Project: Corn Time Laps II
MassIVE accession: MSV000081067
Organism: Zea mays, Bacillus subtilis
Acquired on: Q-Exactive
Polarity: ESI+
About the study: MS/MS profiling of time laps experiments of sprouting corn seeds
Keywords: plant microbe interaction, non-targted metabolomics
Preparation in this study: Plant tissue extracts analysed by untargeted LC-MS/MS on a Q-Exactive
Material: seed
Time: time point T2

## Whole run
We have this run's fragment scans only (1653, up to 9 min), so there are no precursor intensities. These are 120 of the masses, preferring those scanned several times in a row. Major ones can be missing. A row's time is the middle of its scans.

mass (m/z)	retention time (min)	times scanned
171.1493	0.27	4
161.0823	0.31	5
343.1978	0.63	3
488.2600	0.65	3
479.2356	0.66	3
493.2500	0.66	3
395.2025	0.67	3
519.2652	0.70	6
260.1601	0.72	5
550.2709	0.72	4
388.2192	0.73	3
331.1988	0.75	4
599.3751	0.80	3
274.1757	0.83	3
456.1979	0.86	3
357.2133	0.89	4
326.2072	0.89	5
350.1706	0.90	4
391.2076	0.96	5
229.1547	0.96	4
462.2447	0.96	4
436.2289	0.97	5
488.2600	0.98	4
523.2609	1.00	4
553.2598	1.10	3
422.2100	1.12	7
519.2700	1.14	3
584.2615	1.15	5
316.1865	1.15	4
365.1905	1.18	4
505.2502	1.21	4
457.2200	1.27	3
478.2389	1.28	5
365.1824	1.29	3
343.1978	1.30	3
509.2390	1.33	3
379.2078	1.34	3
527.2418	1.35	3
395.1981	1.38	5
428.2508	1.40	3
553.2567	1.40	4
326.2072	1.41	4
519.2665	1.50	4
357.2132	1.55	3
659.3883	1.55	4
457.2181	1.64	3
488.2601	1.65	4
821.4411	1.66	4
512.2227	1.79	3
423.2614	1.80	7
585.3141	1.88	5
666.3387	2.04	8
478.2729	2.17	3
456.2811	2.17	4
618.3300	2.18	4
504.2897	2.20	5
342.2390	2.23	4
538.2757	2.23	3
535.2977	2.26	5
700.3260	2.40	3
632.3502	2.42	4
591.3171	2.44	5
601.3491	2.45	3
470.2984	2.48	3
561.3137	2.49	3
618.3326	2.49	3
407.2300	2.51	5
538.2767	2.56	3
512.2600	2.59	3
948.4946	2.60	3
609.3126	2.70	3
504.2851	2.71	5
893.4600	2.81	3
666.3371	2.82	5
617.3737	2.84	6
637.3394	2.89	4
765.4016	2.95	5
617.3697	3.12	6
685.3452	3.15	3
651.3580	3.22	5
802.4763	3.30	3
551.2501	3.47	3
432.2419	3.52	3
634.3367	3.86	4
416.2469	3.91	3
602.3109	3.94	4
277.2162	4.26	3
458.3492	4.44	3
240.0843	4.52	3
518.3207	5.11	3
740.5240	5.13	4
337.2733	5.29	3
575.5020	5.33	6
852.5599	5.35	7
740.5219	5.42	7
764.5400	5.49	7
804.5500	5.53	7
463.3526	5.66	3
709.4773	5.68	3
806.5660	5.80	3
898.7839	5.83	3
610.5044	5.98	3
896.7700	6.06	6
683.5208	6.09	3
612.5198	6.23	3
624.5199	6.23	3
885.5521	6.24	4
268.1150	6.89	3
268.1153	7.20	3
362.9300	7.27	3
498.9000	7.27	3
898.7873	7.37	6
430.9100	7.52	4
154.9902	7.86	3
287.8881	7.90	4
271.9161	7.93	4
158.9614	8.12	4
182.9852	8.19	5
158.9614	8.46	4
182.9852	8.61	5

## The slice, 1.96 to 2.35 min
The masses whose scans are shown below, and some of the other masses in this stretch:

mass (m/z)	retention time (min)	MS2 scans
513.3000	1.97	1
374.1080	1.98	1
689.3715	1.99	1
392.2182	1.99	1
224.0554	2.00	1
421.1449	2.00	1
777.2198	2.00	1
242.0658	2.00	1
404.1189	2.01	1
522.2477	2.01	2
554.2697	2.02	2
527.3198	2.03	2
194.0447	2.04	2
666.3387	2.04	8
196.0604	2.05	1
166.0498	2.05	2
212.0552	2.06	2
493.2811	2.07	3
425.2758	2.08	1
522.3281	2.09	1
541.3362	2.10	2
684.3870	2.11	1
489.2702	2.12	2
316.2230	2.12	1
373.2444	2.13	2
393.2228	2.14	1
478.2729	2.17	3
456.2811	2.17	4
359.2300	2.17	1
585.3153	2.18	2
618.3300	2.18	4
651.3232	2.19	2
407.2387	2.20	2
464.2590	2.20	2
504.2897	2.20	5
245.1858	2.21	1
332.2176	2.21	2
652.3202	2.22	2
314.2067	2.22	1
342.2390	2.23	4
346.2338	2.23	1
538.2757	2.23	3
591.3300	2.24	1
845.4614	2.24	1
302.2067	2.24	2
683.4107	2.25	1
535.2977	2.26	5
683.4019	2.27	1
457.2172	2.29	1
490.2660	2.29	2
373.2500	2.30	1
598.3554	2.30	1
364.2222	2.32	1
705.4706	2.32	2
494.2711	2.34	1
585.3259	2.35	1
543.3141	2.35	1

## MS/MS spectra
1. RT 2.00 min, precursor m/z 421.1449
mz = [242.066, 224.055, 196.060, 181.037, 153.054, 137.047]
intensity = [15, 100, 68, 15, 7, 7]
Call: Likely COc1ccc2c(c1OC)OC(OC1OC(CO)C(O)C(O)C1O)C(=O)N2O or a close isomer (C16H21NO11, [M+NH4]+). Estimated probability 0.72. Likely class: Organooxygen compounds.
Peaks:
  153.054 = C8H9O3+
  181.037 = C8H7NO4+•
  196.060 = C9H10NO4+
  224.055 = C10H10NO5+
  242.066 = C10H12NO6+

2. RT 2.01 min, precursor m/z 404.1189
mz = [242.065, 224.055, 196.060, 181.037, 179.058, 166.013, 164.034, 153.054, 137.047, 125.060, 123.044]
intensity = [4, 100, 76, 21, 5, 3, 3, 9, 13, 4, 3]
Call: Appears at about the same time as scan 1, and the two masses fit one molecule, C16H21NO11, as [M+NH4]+ there and [M+H]+ here. [M+H]+ of C16H21NO11; a weak lead is COc1ccc2c(c1OC)OC(OC1OC(CO)C(O)C(O)C1O)C(=O)N2O or something close to it. Estimated probability 0.58.
Peaks:
  137.047 = C7H7NO2+•
  153.054 = C8H9O3+
  181.037 = C8H7NO4+•
  196.060 = C9H10NO4+
  224.055 = C10H10NO5+

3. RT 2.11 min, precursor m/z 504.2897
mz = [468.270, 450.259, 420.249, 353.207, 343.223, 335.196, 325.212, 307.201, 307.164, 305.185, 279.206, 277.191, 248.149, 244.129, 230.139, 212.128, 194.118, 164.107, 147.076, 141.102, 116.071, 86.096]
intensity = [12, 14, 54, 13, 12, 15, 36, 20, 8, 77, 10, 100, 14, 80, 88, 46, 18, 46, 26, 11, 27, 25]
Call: Ion formula probably C23H42N3O9+. Estimated probability 0.68.
Peaks:
  86.096 = C5H12N+
  116.071 = C5H10NO2+
  141.102 = C7H13N2O+
  147.076 = C5H11N2O3+
  164.107 = C10H14NO+
  194.118 = C11H16NO2+
  212.128 = C11H18NO3+
  230.139 = C11H20NO4+
  244.129 = C10H18N3O4+
  248.149 = C11H22NO5+
  277.191 = C16H25N2O2+
  279.206 = C16H27N2O2+
  307.201 = C17H27N2O3+
  325.212 = C17H29N2O4+
  343.223 = C17H31N2O5+
  353.207 = C18H29N2O5+
  420.249 = C22H34N3O5+
  450.259 = C23H36N3O6+ (3 H2O lost)
  468.270 = C23H38N3O7+ (2 H2O lost)

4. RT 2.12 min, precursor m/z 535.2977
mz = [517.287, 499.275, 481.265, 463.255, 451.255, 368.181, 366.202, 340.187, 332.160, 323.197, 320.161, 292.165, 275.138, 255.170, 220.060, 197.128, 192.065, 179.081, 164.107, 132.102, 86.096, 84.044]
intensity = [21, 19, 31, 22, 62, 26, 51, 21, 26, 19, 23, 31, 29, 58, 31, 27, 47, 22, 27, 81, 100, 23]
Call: Mass differences fit H2O to 517.287, 2 H2O to 499.275, 3 H2O to 481.265. Small ions: 86.096 C5H12N+, 84.044 C4H6NO+. Often a marker: 86.096 (leucine or isoleucine immonium), 84.044 (glutamate or glutamine fragment); isomers are possible. Formula candidates: C23H43N4O10+ 0.30.

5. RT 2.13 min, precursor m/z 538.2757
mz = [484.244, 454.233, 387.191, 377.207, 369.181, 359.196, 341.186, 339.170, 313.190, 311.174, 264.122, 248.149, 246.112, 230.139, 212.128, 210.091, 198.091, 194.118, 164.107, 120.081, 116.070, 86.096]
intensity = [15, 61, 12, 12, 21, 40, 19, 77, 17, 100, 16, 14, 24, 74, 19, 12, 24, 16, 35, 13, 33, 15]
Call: C26H40N3O9+; most likely C26H39N3O9 as [M+H]+. No structure assigned. Estimated probability 0.76.
Peaks:
  86.096 = C5H12N+
  116.070 = C5H10NO2+
  120.081 = C8H10N+
  164.107 = C10H14NO+
  194.118 = C11H16NO2+
  198.091 = C13H12NO+
  210.091 = C14H12NO+
  212.128 = C11H18NO3+
  230.139 = C11H20NO4+
  246.112 = C14H16NO3+
  248.149 = C11H22NO5+
  264.122 = C14H18NO4+
  311.174 = C19H23N2O2+
  313.190 = C19H25N2O2+
  341.186 = C20H25N2O3+
  359.196 = C20H27N2O4+
  377.207 = C20H29N2O5+
  387.191 = C21H27N2O5+
  454.233 = C25H32N3O5+
  484.244 = C26H34N3O6+ (3 H2O lost)
Ranked candidates for C26H39N3O9 [M+H]+:
  CC(C)CC(NCC(=O)C(O)C(O)C(O)CO)C(=O)NC(Cc1ccccc1)C(=O)N1CCCC1C(=O)O (in silico): 0.10
  something else: 0.90

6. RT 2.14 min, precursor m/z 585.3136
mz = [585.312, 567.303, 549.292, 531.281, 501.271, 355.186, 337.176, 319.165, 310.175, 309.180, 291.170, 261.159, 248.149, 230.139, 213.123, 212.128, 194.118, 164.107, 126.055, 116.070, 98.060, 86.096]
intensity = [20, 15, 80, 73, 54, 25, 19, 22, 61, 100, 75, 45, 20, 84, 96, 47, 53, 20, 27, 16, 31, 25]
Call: C27H45N4O10+; most likely C27H44N4O10 as [M+H]+. No structure assigned. Estimated probability 0.88.
Peaks:
  86.096 = C5H12N+
  98.060 = C5H8NO+
  116.070 = C5H10NO2+
  126.055 = C6H8NO2+
  164.107 = C10H14NO+
  194.118 = C11H16NO2+
  212.128 = C11H18NO3+
  213.123 = C10H17N2O3+
  230.139 = C11H20NO4+
  248.149 = C11H22NO5+
  261.159 = C15H21N2O2+
  291.170 = C16H23N2O3+
  309.180 = C16H25N2O4+
  310.175 = C15H24N3O4+
  319.165 = C17H23N2O4+
  337.176 = C17H25N2O5+
  355.186 = C17H27N2O6+
  531.281 = C27H39N4O7+ (3 H2O lost)
  549.292 = C27H41N4O8+ (2 H2O lost)
  567.303 = C27H43N4O9+ (H2O lost)
  585.312 = C27H45N4O10+ (precursor)
Ranked candidates for C27H44N4O10 [M+H]+:
  CC(C)CC(NCC(=O)C(O)C(O)C(O)CO)C(=O)N1CCCC1C(=O)N1CCCC1C(=O)N1CCCC1C(=O)O (in silico): 0.11
  CCC(C)C(NCC(=O)C(O)C(O)C(O)CO)C(=O)N1CCCC1C(=O)N1CCCC1C(=O)N1CCCC1C(=O)O (in silico): 0.03
  something else: 0.86

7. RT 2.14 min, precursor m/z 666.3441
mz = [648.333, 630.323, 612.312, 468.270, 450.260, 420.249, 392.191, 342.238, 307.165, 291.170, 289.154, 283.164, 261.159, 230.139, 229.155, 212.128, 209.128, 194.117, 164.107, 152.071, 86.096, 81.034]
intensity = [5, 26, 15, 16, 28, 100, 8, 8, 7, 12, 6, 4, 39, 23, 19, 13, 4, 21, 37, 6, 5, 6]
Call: Mass differences fit 2 H2O to 630.323, 3 H2O to 612.312. Formula candidates: C29H52N3O14+ 0.39.

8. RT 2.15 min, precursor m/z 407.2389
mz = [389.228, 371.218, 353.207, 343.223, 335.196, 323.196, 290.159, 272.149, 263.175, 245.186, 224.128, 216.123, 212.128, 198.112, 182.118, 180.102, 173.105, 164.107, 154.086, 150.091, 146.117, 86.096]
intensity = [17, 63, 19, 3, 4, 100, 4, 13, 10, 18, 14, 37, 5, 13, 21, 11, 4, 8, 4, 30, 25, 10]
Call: Mass differences fit H2O to 389.228, 2 H2O to 371.218, 3 H2O to 353.207, C6H10O5 to 245.186. Formula candidates: C18H35N2O8+ 0.72. If right, neutral C18H34N2O8, [M+H]+. Assuming C18H35N2O8+: peaks explained: 389.228 C18H33N2O7+, 371.218 C18H31N2O6+, 353.207 C18H29N2O5+, 323.196 C17H27N2O4+, 290.159 C13H24NO6+, 272.149 C13H22NO5+, 263.175 C15H23N2O2+, 245.186 C12H25N2O3+, 216.123 C10H18NO4+, 212.128 C11H18NO3+, 198.112 C10H16NO3+, 182.118 C10H16NO2+, 180.102 C10H14NO2+, 164.107 C10H14NO+, 150.091 C9H12NO+, 146.117 C7H16NO2+, 86.096 C5H12N+.

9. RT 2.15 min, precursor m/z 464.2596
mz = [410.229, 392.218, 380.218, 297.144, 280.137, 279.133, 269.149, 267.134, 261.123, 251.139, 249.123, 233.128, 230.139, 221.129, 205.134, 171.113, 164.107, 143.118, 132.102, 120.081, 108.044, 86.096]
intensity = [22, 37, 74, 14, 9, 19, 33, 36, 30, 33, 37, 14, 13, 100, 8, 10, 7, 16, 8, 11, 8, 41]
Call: Mass differences fit 3 H2O to 410.229. Small ions: 120.081 C8H10N+, 86.096 C5H12N+. Often a marker: 86.096 (leucine or isoleucine immonium); isomers are possible.

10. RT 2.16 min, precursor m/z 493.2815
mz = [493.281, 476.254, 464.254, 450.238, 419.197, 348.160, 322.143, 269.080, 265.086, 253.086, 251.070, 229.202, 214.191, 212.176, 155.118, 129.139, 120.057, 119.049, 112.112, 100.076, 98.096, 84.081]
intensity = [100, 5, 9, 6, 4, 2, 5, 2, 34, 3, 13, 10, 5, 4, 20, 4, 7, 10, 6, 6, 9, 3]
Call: [M+H]+ of C28H36N4O4; a weak lead is O=C1C2c3cc(ccc3OC2c2ccc(O)cc2)C2CC(O)=NCCCN1CCCCNCCCN2 or something close to it. Estimated probability 0.52. Likely class: 2-arylbenzofuran flavonoids.
Peaks:
  84.081 = C5H10N+
  98.096 = C6H12N+
  100.076 = C5H10NO+
  112.112 = C7H14N+
  119.049 = C8H7O+
  120.057 = C8H8O+•
  129.139 = C7H17N2+
  155.118 = C8H15N2O+
  212.176 = C11H22N3O+
  214.191 = C11H24N3O+
  229.202 = C11H25N4O+
  251.070 = C16H11O3+
  253.086 = C16H13O3+
  265.086 = C17H13O3+
  269.080 = C16H13O4+
  322.143 = C20H20NO3+
  348.160 = C22H22NO3+
  419.197 = C25H27N2O4+ (C3H10N2 lost)
  450.238 = C26H32N3O4+ (C2H5N lost)
  464.254 = C27H34N3O4+ (CH3N lost)
  476.254 = C28H34N3O4+ (NH3 lost)
  493.281 = C28H37N4O4+ (precursor)
Ranked candidates for C28H36N4O4 [M+H]+:
  O=C1C2c3cc(ccc3OC2c2ccc(O)cc2)C2CC(O)=NCCCN1CCCCNCCCN2: 0.35
  O=C1CC2NCCCNCCCCN(CCCN1)C(=O)C=Cc1ccc(O)c(c1)Oc1ccc2cc1: 0.12
  O=C1CC2NCCCNCCCCN(CCCN1)C(=O)C1c3c(cccc32)OC1c1ccc(O)cc1: 0.11
  O=C1CC2NCCCCNCCCN(CCCN1)C(=O)C1c3cc2ccc3OC1c1ccc(O)cc1: 0.06
  something else: 0.36

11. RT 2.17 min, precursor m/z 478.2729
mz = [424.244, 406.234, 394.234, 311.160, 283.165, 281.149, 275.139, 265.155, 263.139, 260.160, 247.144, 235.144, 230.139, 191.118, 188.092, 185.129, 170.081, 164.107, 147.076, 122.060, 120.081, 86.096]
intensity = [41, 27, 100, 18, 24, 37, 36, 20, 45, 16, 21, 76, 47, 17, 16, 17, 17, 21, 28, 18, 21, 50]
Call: Small ions: 147.076 C5H11N2O3+, 120.081 C8H10N+, 86.096 C5H12N+. Often a marker: 120.081 (phenylalanine immonium), 86.096 (leucine or isoleucine immonium); isomers are possible.

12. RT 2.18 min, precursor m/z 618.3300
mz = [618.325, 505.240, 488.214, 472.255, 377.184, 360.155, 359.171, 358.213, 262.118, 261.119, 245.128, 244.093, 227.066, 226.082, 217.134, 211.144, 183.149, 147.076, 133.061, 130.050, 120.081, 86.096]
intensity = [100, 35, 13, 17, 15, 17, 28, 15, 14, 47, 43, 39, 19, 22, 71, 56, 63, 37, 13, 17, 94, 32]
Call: Small ions: 147.076 C5H11N2O3+, 130.050 C5H8NO3+, 120.081 C8H10N+, 86.096 C5H12N+. Often a marker: 120.081 (phenylalanine immonium), 86.096 (leucine or isoleucine immonium); isomers are possible.

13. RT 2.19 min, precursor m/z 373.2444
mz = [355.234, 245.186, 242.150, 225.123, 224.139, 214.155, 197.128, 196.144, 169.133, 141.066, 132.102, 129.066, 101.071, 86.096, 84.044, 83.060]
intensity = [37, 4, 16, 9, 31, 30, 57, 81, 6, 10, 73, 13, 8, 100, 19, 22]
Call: C17H33N4O5+; most likely C17H32N4O5 as [M+H]+. No structure assigned. Estimated probability 1.00. Likely class: Carboxylic acids and derivatives.
Peaks:
  83.060 = C4H7N2+
  84.044 = C4H6NO+
  86.096 = C5H12N+
  101.071 = C4H9N2O+
  129.066 = C5H9N2O2+
  132.102 = C6H14NO2+
  141.066 = C6H9N2O2+
  169.133 = C9H17N2O+
  196.144 = C10H18N3O+
  197.128 = C10H17N2O2+
  214.155 = C10H20N3O2+
  224.139 = C11H18N3O2+
  225.123 = C11H17N2O3+
  242.150 = C11H20N3O3+
  245.186 = C12H25N2O3+
  355.234 = C17H31N4O4+ (H2O lost)
Ranked candidates for C17H32N4O5 [M+H]+:
  Gln-Ile-Leu, CCC(C)C(NC(=O)C(N)CCC(N)=O)C(=O)NC(CC(C)C)C(=O)O: 0.13
  Gln-Leu-Leu, CC(C)CC(NC(=O)C(CC(C)C)NC(=O)C(N)CCC(N)=O)C(=O)O: 0.12
  Gln-Leu-Ile, CCC(C)C(NC(=O)C(CC(C)C)NC(=O)C(N)CCC(N)=O)C(=O)O: 0.08
  Gln-Ile-Ile, CCC(C)C(NC(=O)C(NC(=O)C(N)CCC(N)=O)C(C)CC)C(=O)O: 0.06
  something else: 0.61

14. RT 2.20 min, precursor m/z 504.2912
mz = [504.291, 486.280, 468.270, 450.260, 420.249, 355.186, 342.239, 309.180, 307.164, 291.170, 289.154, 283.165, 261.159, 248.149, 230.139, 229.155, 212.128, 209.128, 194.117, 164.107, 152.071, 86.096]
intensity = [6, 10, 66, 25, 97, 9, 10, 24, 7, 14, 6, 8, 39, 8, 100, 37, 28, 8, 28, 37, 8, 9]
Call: Ion formula probably C23H42N3O9+. Estimated probability 0.56.
Peaks:
  86.096 = C5H12N+
  152.071 = C8H10NO2+
  164.107 = C10H14NO+
  194.117 = C11H16NO2+
  209.128 = C11H17N2O2+
  212.128 = C11H18NO3+
  229.155 = C11H21N2O3+
  230.139 = C11H20NO4+
  248.149 = C11H22NO5+
  261.159 = C15H21N2O2+
  283.165 = C14H23N2O4+
  309.180 = C16H25N2O4+
  342.239 = C17H32N3O4+
  355.186 = C17H27N2O6+
  420.249 = C22H34N3O5+
  450.260 = C23H36N3O6+ (3 H2O lost)
  468.270 = C23H38N3O7+ (2 H2O lost)
  486.280 = C23H40N3O8+ (H2O lost)
  504.291 = C23H42N3O9+ (precursor)

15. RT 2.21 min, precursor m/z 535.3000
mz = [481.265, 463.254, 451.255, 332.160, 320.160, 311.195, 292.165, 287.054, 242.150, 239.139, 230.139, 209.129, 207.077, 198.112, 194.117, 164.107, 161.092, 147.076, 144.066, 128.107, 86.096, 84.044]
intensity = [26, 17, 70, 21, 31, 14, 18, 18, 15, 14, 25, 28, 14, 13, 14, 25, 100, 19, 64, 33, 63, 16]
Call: Ion formula probably C23H43N4O10+. Estimated probability 0.63.
Peaks:
  84.044 = C4H6NO+
  86.096 = C5H12N+
  128.107 = C7H14NO+
  144.066 = C6H10NO3+
  147.076 = C5H11N2O3+
  161.092 = C6H13N2O3+
  164.107 = C10H14NO+
  194.117 = C11H16NO2+
  198.112 = C10H16NO3+
  207.077 = C10H11N2O3+
  209.129 = C11H17N2O2+
  230.139 = C11H20NO4+
  239.139 = C12H19N2O3+
  242.150 = C11H20N3O3+
  287.054 = C15H11O6+
  292.165 = C15H22N3O3+
  311.195 = C16H27N2O4+
  481.265 = C23H37N4O7+ (3 H2O lost)

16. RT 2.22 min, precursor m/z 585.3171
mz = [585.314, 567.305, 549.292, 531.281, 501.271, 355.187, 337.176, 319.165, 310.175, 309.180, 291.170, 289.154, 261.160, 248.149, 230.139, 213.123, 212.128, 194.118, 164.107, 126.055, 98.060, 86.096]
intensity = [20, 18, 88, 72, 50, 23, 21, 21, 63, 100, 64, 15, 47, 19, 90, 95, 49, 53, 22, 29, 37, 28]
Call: C27H45N4O10+; most likely C27H44N4O10 as [M+H]+. No structure assigned. Estimated probability 0.88.
Peaks:
  86.096 = C5H12N+
  98.060 = C5H8NO+
  126.055 = C6H8NO2+
  164.107 = C10H14NO+
  194.118 = C11H16NO2+
  212.128 = C11H18NO3+
  213.123 = C10H17N2O3+
  230.139 = C11H20NO4+
  248.149 = C11H22NO5+
  261.160 = C15H21N2O2+
  289.154 = C16H21N2O3+
  291.170 = C16H23N2O3+
  309.180 = C16H25N2O4+
  310.175 = C15H24N3O4+
  319.165 = C17H23N2O4+
  337.176 = C17H25N2O5+
  355.187 = C17H27N2O6+
  531.281 = C27H39N4O7+ (3 H2O lost)
  549.292 = C27H41N4O8+ (2 H2O lost)
  567.305 = C27H43N4O9+ (H2O lost)
  585.314 = C27H45N4O10+ (precursor)
Ranked candidates for C27H44N4O10 [M+H]+:
  CC(C)CC(NCC(=O)C(O)C(O)C(O)CO)C(=O)N1CCCC1C(=O)N1CCCC1C(=O)N1CCCC1C(=O)O (in silico): 0.11
  CCC(C)C(NCC(=O)C(O)C(O)C(O)CO)C(=O)N1CCCC1C(=O)N1CCCC1C(=O)N1CCCC1C(=O)O (in silico): 0.03
  something else: 0.86

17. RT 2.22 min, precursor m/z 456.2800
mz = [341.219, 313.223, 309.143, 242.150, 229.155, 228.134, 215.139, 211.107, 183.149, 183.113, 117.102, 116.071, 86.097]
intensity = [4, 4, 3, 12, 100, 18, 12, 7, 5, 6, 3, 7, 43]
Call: C21H38N5O6+; most likely C21H37N5O6 as [M+H]+. No structure assigned. A better scan would help confirm this. Estimated probability 0.85.
Peaks:
  86.097 = C5H12N+
  116.071 = C5H10NO2+
  183.113 = C9H15N2O2+
  183.149 = C10H19N2O+
  211.107 = C10H15N2O3+
  215.139 = C10H19N2O3+
  228.134 = C10H18N3O3+
  229.155 = C11H21N2O3+
  242.150 = C11H20N3O3+
  341.219 = C16H29N4O4+
Ranked candidates for C21H37N5O6 [M+H]+:
  Gln-Leu-Val-Pro, CC(C)CC(NC(=O)C(N)CCC(N)=O)C(=O)NC(C(=O)N1CCCC1C(=O)O)C(C)C: 0.21
  something else: 0.79

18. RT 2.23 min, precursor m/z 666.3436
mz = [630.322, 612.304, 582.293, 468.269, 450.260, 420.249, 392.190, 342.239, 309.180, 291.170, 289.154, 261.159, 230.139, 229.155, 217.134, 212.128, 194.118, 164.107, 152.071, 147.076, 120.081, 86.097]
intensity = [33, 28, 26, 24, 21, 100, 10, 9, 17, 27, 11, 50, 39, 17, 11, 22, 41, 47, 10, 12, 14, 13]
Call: Ion formula probably C28H49N7NaO10+. Another ion of the same compound would help confirm this. Estimated probability 0.74.
Peaks:
  86.097 = C5H12N+
  120.081 = C8H10N+
  147.076 = C5H11N2O3+
  152.071 = C8H10NO2+
  164.107 = C10H14NO+
  194.118 = C11H16NO2+
  212.128 = C11H18NO3+
  217.134 = C13H17N2O+
  229.155 = C11H21N2O3+
  261.159 = C15H21N2O2+
  291.170 = C16H23N2O3+

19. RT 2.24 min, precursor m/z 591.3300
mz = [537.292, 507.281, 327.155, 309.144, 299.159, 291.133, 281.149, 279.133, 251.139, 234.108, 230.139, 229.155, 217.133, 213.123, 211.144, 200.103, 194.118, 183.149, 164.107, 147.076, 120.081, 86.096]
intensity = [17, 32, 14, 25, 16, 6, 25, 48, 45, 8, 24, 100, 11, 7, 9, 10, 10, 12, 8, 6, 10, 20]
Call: Small ions: 147.076 C5H11N2O3+, 120.081 C8H10N+, 86.096 C5H12N+. Often a marker: 86.096 (leucine or isoleucine immonium); isomers are possible.

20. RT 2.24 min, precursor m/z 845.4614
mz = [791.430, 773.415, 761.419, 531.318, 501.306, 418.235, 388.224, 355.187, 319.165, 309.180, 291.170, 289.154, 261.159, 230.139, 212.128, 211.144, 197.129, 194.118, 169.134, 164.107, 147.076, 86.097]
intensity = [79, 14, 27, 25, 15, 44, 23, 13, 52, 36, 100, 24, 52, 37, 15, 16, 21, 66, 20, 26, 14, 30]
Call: Mass differences fit 3 H2O to 791.430. Small ions: 147.076 C5H11N2O3+, 86.097 C5H12N+. Often a marker: 86.097 (leucine or isoleucine immonium); isomers are possible.

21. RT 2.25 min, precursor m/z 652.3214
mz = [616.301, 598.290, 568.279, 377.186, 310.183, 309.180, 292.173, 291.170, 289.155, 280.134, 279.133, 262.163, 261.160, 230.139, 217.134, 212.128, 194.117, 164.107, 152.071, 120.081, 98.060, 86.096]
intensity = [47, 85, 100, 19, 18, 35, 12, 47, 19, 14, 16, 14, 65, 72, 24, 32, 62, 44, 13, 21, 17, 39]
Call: C30H46N5O11+; most likely C30H45N5O11 as [M+H]+. No structure assigned. Estimated probability 0.72.
Peaks:
  86.096 = C5H12N+
  98.060 = C5H8NO+
  120.081 = C8H10N+
  152.071 = C8H10NO2+
  164.107 = C10H14NO+
  194.117 = C11H16NO2+
  212.128 = C11H18NO3+
  217.134 = C13H17N2O+
  230.139 = C11H20NO4+
  261.160 = C15H21N2O2+
  280.134 = C18H18NO2+
  289.155 = C16H21N2O3+
  291.170 = C16H23N2O3+
  309.180 = C16H25N2O4+
  377.186 = C11H29N4O10+
  568.279 = C29H38N5O7+
  598.290 = C30H40N5O8+ (3 H2O lost)
  616.301 = C30H42N5O9+ (2 H2O lost)

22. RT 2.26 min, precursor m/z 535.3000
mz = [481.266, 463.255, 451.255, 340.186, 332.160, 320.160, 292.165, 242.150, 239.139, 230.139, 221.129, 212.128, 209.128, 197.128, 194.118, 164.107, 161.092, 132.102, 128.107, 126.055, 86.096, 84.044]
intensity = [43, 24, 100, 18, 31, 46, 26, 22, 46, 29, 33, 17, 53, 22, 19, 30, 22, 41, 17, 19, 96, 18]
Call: Small ions: 161.092 C6H13N2O3+, 86.096 C5H12N+, 84.044 C4H6NO+. Often a marker: 86.096 (leucine or isoleucine immonium), 84.044 (glutamate or glutamine fragment); isomers are possible. Formula candidates: C28H43N2O8+ 0.12.

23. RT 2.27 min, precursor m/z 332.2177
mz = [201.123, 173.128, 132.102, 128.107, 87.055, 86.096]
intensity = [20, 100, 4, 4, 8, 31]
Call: C15H30N3O5+; most likely C15H29N3O5 as [M+H]+. No structure assigned. Estimated probability 1.00. Likely class: Carboxylic acids and derivatives.
Peaks:
  86.096 = C5H12N+
  87.055 = C3H7N2O+
  128.107 = C7H14NO+
  132.102 = C6H14NO2+
  173.128 = C8H17N2O2+
  201.123 = C9H17N2O3+
Ranked candidates for C15H29N3O5 [M+H]+:
  Ser-Ile-Ile, CCC(C)C(NC(=O)C(NC(=O)C(N)CO)C(C)CC)C(=O)O: 0.16
  Ser-Ile-Leu, CCC(C)C(NC(=O)C(N)CO)C(=O)NC(CC(C)C)C(=O)O: 0.10
  Ser-Leu-Leu, CC(C)CC(NC(=O)C(CC(C)C)NC(=O)C(N)CO)C(=O)O: 0.04
  Ser-Leu-Ile, CCC(C)C(NC(=O)C(CC(C)C)NC(=O)C(N)CO)C(=O)O: 0.04
  something else: 0.66

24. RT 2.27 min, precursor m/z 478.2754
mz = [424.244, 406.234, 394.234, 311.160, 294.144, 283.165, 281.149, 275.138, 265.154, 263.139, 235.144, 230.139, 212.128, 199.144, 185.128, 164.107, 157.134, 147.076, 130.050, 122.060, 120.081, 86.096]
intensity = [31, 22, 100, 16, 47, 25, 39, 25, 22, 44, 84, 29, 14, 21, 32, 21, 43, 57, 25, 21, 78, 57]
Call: Mass differences fit 3 H2O to 424.244. Small ions: 164.107 C10H14NO+, 157.134 C8H17N2O+, 147.076 C5H11N2O3+, 130.050 C5H8NO3+, 120.081 C8H10N+, 86.096 C5H12N+. Often a marker: 120.081 (phenylalanine immonium), 86.096 (leucine or isoleucine immonium); isomers are possible.

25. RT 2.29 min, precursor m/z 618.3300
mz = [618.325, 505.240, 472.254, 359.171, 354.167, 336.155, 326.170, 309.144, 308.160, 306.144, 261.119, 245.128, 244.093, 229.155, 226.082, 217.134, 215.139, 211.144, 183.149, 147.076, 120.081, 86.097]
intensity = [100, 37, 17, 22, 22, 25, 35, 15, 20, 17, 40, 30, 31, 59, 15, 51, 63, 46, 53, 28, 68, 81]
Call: Small ions: 147.076 C5H11N2O3+, 120.081 C8H10N+, 86.097 C5H12N+. Often a marker: 120.081 (phenylalanine immonium), 86.097 (leucine or isoleucine immonium); isomers are possible.

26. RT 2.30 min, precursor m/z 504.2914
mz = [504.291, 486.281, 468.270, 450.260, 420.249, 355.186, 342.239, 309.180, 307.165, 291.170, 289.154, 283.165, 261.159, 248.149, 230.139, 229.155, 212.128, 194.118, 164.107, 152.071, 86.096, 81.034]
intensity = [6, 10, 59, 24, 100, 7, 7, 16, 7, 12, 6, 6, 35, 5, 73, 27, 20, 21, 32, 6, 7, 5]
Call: Ion formula probably C23H42N3O9+. Estimated probability 0.56.
Peaks:
  81.034 = C5H5O+
  86.096 = C5H12N+
  152.071 = C8H10NO2+
  164.107 = C10H14NO+
  194.118 = C11H16NO2+
  212.128 = C11H18NO3+
  229.155 = C11H21N2O3+
  230.139 = C11H20NO4+
  248.149 = C11H22NO5+
  261.159 = C15H21N2O2+
  283.165 = C14H23N2O4+
  309.180 = C16H25N2O4+
  342.239 = C17H32N3O4+
  355.186 = C17H27N2O6+
  420.249 = C22H34N3O5+
  450.260 = C23H36N3O6+ (3 H2O lost)
  468.270 = C23H38N3O7+ (2 H2O lost)
  486.281 = C23H40N3O8+ (H2O lost)
  504.291 = C23H42N3O9+ (precursor)

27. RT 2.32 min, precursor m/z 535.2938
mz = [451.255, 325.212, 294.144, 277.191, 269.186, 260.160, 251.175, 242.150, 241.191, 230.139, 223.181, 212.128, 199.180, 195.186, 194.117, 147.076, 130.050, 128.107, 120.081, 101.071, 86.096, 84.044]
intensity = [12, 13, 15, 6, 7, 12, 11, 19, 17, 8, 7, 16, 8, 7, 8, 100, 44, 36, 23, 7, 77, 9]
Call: Ion formula probably C23H43N4O10+. Estimated probability 0.58.
Peaks:
  84.044 = C4H6NO+
  86.096 = C5H12N+
  101.071 = C4H9N2O+
  120.081 = C8H10N+
  128.107 = C7H14NO+
  130.050 = C5H8NO3+
  147.076 = C5H11N2O3+
  194.117 = C11H16NO2+
  195.186 = C12H23N2+
  199.180 = C11H23N2O+
  212.128 = C11H18NO3+
  223.181 = C13H23N2O+
  230.139 = C11H20NO4+
  241.191 = C13H25N2O2+
  242.150 = C11H20N3O3+
  251.175 = C14H23N2O2+
  260.160 = C11H22N3O4+
  269.186 = C14H25N2O3+
  277.191 = C16H25N2O2+
  294.144 = C14H20N3O4+
  325.212 = C17H29N2O4+

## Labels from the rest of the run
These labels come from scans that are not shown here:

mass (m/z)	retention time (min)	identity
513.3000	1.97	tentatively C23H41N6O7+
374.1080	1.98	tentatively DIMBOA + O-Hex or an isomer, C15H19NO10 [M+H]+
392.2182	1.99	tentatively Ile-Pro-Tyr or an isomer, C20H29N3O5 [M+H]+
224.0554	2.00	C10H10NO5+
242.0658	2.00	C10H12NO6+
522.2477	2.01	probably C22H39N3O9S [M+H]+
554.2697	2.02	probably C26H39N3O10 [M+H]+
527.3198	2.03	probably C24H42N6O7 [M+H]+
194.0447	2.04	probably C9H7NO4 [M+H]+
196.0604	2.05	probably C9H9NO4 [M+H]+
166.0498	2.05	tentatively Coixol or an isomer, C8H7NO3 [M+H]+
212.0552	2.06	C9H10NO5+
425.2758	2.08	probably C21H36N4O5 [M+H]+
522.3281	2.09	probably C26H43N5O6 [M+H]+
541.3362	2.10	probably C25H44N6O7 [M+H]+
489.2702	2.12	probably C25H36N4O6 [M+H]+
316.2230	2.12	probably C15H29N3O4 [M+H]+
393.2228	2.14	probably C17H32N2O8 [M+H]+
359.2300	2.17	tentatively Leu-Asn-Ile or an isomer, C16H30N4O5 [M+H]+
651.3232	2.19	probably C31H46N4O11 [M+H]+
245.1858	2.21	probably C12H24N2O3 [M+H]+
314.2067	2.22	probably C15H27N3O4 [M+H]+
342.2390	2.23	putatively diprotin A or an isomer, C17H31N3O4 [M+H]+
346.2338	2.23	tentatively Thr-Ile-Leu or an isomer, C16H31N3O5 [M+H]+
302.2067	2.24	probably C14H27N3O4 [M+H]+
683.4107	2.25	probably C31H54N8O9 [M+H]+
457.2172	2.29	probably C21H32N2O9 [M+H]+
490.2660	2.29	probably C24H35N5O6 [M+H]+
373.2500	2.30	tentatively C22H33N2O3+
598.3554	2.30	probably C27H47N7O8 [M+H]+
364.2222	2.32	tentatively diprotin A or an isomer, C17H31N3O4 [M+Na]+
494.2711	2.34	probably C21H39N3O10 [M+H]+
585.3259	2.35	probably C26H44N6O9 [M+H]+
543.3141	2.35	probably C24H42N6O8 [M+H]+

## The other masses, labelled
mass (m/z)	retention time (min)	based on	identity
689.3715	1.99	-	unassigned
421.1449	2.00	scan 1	likely COc1ccc2c(c1OC)OC(OC1OC(CO)C(O)C(O)C1O)C(=O)N2O or an isomer, C16H21NO11 [M+NH4]+
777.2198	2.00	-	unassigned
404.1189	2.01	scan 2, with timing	probably [M+H]+ of the molecule that gives 421.1449 (C16H21NO11)
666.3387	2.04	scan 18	tentatively C28H49N7NaO10+
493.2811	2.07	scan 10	tentatively O=C1C2c3cc(ccc3OC2c2ccc(O)cc2)C2CC(O)=NCCCN1CCCCNCCCN2 or an isomer, C28H36N4O4 [M+H]+
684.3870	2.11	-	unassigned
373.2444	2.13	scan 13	probably C17H32N4O5 [M+H]+
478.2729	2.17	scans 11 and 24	unassigned
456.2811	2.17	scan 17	probably C21H37N5O6 [M+H]+
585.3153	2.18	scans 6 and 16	probably C27H44N4O10 [M+H]+
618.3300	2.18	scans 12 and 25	unassigned
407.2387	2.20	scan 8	unassigned
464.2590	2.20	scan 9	unassigned
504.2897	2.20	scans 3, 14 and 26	tentatively C23H42N3O9+
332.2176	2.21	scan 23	probably C15H29N3O5 [M+H]+
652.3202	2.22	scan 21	probably C30H45N5O11 [M+H]+
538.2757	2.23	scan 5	probably C26H39N3O9 [M+H]+
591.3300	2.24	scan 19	unassigned
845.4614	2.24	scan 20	unassigned
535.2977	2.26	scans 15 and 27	tentatively C23H43N4O10+
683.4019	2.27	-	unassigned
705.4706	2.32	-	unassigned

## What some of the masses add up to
- At 2.00 min, 2 masses probably come from one molecule, likely COc1ccc2c(c1OC)OC(OC1OC(CO)C(O)C(O)C1O)C(=O)N2O or an isomer (C16H21NO11): 421.1449 [M+NH4]+ and 404.1189 [M+H]+.